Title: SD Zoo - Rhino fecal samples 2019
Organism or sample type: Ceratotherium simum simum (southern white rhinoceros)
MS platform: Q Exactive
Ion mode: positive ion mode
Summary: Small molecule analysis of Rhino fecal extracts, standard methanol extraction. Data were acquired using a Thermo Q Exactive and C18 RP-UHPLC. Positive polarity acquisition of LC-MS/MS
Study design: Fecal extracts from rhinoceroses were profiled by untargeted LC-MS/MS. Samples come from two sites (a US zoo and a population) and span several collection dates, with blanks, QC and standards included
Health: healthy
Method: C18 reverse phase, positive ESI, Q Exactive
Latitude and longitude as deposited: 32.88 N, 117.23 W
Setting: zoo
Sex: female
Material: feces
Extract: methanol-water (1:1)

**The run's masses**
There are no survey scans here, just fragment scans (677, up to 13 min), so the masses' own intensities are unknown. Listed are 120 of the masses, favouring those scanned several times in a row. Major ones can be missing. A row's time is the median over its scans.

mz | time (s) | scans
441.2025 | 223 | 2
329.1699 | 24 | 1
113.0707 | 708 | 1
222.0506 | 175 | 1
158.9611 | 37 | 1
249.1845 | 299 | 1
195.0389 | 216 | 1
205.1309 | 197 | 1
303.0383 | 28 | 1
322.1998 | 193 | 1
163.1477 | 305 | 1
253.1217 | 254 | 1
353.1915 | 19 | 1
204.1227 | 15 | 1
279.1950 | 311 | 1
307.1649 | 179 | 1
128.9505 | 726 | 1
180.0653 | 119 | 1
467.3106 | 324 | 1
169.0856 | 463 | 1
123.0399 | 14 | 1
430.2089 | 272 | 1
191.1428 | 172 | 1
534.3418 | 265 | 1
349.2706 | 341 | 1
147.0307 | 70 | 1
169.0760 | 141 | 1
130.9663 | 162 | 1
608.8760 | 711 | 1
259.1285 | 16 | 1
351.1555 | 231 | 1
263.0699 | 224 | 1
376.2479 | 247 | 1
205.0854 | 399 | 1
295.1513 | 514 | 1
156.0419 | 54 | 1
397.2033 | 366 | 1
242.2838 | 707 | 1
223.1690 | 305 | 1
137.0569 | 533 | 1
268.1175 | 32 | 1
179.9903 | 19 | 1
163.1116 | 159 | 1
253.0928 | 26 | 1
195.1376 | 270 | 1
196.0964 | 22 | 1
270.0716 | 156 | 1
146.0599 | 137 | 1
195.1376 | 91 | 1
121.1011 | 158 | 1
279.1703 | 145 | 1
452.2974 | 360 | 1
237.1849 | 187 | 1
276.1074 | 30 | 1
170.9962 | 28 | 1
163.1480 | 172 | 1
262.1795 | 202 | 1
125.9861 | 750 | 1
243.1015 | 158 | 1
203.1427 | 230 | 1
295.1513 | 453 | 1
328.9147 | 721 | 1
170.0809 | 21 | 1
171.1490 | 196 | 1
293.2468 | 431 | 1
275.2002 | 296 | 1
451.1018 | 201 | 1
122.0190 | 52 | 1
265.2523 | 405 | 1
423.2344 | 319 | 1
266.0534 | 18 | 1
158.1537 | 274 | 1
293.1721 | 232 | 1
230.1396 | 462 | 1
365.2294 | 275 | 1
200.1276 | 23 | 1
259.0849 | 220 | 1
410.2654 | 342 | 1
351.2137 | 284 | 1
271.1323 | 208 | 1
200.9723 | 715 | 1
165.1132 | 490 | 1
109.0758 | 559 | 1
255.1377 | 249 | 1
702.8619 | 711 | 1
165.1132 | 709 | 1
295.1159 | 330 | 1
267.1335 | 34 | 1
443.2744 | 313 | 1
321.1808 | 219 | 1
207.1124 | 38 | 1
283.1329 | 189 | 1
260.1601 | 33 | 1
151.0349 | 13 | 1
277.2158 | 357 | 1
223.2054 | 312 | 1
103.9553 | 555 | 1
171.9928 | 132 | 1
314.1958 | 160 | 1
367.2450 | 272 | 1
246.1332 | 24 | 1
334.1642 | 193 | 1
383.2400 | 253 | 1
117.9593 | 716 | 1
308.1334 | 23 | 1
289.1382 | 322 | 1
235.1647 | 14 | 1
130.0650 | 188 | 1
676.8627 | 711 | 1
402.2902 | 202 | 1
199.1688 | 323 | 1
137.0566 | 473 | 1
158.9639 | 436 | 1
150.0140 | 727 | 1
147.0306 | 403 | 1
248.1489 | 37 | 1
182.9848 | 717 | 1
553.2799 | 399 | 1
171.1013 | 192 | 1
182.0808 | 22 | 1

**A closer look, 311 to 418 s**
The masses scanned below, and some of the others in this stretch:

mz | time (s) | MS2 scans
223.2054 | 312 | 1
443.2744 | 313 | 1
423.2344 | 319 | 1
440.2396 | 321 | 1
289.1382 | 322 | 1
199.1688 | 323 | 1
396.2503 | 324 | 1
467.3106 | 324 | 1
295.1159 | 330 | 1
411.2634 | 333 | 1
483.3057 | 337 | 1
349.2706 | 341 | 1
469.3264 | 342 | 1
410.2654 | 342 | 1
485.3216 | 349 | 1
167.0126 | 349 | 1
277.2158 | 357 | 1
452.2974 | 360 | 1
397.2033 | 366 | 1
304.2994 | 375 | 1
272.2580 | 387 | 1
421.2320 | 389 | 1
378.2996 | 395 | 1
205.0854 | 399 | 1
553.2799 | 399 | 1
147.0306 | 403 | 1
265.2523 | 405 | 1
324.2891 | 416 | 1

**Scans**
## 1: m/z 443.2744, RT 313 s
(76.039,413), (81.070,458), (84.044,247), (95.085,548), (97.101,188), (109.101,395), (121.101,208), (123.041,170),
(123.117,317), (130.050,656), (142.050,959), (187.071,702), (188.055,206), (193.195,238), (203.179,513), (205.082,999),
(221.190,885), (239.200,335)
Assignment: Ion C22H39N2O7+, likely [M+H]+ of C22H38N2O7; structure open. Estimated probability 0.90. Class: Carboxylic acids and derivatives.
Peak assignments:
76.039 C2H6NO2+
81.070 C6H9+
84.044 C4H6NO+
95.085 C7H11+
97.101 C7H13+
109.101 C8H13+
121.101 C9H13+
123.117 C9H15+
130.050 C5H8NO3+
142.050 C6H8NO3+
187.071 C7H11N2O4+
188.055 C7H10NO5+
193.195 C14H25+
203.179 C15H23+
205.082 C7H13N2O5+
221.190 C15H25O+
239.200 C15H27O2+

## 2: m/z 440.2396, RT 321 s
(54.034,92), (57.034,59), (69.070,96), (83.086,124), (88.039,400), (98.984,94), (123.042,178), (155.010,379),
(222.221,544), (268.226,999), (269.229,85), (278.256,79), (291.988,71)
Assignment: Small ions: 88.039 C3H6NO2+, 83.086 C6H11+, 69.070 C5H9+, 57.034 C3H5O+.

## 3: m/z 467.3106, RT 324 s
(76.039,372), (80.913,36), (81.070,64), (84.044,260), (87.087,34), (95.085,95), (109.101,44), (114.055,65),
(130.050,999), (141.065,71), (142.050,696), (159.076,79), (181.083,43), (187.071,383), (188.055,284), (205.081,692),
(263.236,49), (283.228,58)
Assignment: Ion C25H43N2O6+, likely [M+H]+ of C25H42N2O6; structure open. Estimated probability 0.93. Class: Carboxylic acids and derivatives.
Peak assignments:
76.039 C2H6NO2+
81.070 C6H9+
84.044 C4H6NO+
95.085 C7H11+
109.101 C8H13+
114.055 C5H8NO2+
130.050 C5H8NO3+
141.065 C6H9N2O2+
142.050 C6H8NO3+
159.076 C6H11N2O3+
187.071 C7H11N2O4+
188.055 C7H10NO5+
205.081 C7H13N2O5+

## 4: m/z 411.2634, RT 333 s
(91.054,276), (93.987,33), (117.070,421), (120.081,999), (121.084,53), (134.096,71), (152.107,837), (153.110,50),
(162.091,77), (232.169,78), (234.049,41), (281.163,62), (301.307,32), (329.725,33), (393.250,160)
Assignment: Ion C25H35N2O3+, likely [M+H]+ of C25H34N2O3; structure open. Estimated probability 0.99.
Ranked candidates for C25H34N2O3 [M+H]+:
CCCCCCC(=O)NC(Cc1ccccc1)C(=O)NC(CO)Cc1ccccc1 (in silico) (18%)
something else (82%)
Peak assignments:
91.054 C7H7+
117.070 C9H9+
120.081 C8H10N+
134.096 C9H12N+
152.107 C9H14NO+
162.091 C10H12NO+
232.169 C15H22NO+

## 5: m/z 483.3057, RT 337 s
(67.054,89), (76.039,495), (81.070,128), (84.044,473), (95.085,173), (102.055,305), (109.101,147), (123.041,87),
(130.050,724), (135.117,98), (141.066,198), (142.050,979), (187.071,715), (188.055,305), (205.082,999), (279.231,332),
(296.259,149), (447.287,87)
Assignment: Ion C25H43N2O7+, likely [M+H]+ of C25H42N2O7; structure open. Estimated probability 0.76.
Peak assignments:
67.054 C5H7+
76.039 C2H6NO2+
81.070 C6H9+
84.044 C4H6NO+
95.085 C7H11+
102.055 C4H8NO2+
109.101 C8H13+
130.050 C5H8NO3+
135.117 C10H15+
141.066 C6H9N2O2+
142.050 C6H8NO3+
187.071 C7H11N2O4+
188.055 C7H10NO5+
205.082 C7H13N2O5+
279.231 C18H31O2+
296.259 C18H34NO2+

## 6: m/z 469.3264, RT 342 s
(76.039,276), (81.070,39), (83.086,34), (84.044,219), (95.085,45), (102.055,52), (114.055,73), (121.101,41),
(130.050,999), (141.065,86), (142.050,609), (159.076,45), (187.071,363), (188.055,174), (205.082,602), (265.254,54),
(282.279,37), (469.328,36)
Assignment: Ion C25H45N2O6+, likely [M+H]+ of C25H44N2O6; structure open. Estimated probability 0.97.
Peak assignments:
76.039 C2H6NO2+
84.044 C4H6NO+
95.085 C7H11+
102.055 C4H8NO2+
114.055 C5H8NO2+
121.101 C9H13+
130.050 C5H8NO3+
141.065 C6H9N2O2+
142.050 C6H8NO3+
159.076 C6H11N2O3+
187.071 C7H11N2O4+
188.055 C7H10NO5+
205.082 C7H13N2O5+
469.328 precursor

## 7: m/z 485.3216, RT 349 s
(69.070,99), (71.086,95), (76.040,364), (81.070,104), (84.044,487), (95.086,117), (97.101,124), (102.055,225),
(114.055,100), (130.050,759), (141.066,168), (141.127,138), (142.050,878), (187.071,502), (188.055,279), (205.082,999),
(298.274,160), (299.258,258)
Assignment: Ion C25H45N2O7+, likely [M+H]+ of C25H44N2O7; structure open. Estimated probability 0.97.
Peak assignments:
69.070 C5H9+
71.086 C5H11+
76.040 C2H6NO2+
81.070 C6H9+
84.044 C4H6NO+
95.086 C7H11+
97.101 C7H13+
102.055 C4H8NO2+
114.055 C5H8NO2+
130.050 C5H8NO3+
141.066 C6H9N2O2+
141.127 C9H17O+
142.050 C6H8NO3+
187.071 C7H11N2O4+
188.055 C7H10NO5+
205.082 C7H13N2O5+
298.274 C18H36NO2+
299.258 C18H35O3+

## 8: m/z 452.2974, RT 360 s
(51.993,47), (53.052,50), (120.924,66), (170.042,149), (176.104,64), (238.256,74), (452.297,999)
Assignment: Ion formula probably C23H43NNaO6+.

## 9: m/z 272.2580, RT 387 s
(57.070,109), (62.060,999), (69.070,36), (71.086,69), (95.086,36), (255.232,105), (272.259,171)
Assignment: Myristoyl Ethanolamide, C16H33NO2, [M+H]+, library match (level 2). SMILES CCCCCCCCCCCCCC(=O)NCCO In shorthand, NAE 14:0. Branching and double-bond position are not determined by this spectrum. Compound class: Organic nitrogen compounds / Organonitrogen compounds.
Peak assignments:
57.070 C4H9+
62.060 C2H8NO+
69.070 C5H9+
71.086 C5H11+
95.086 C7H11+
272.259 precursor

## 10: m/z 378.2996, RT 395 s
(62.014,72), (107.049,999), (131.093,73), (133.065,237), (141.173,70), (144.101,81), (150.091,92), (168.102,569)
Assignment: Composition C23H40NO3+; not identified further. Estimated probability 1.00. Class: Benzene and substituted derivatives.
Peak assignments:
107.049 C7H7O+
133.065 C9H9O+
150.091 C9H12NO+
168.102 C9H14NO2+

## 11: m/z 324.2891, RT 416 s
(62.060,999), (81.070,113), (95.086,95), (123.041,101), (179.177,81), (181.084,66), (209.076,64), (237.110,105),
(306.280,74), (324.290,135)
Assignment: Level 3: NAE 18:2 | C20H37NO2 | [M+H]+. The chain is known only by its carbons and double bonds.
Peak assignments:
62.060 C2H8NO+
81.070 C6H9+
95.086 C7H11+
324.290 precursor

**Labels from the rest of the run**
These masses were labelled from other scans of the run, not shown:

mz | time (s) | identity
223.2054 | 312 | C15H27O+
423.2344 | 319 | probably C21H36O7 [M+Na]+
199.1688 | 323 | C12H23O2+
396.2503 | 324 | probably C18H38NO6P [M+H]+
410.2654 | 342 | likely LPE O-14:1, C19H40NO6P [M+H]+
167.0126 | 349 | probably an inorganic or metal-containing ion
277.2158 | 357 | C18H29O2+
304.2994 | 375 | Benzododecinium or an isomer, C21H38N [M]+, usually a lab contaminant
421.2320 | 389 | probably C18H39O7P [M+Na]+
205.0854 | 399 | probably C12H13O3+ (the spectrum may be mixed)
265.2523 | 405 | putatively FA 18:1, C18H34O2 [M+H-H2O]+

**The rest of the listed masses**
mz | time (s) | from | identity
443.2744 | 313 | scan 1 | probably C22H38N2O7 [M+H]+
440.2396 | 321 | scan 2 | unlabelled
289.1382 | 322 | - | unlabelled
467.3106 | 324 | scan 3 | probably C25H42N2O6 [M+H]+
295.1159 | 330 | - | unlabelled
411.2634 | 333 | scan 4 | probably C25H34N2O3 [M+H]+
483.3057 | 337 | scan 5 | probably C25H42N2O7 [M+H]+
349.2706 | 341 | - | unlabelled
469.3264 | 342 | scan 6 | probably C25H44N2O6 [M+H]+
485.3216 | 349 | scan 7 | probably C25H44N2O7 [M+H]+
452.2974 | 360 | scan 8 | tentatively C23H43NNaO6+
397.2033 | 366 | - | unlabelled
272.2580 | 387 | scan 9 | putatively Myristoyl Ethanolamide or an isomer, C16H33NO2 [M+H]+
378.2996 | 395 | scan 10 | C23H40NO3+
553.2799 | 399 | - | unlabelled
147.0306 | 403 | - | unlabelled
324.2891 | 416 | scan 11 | NAE 18:2, C20H37NO2 [M+H]+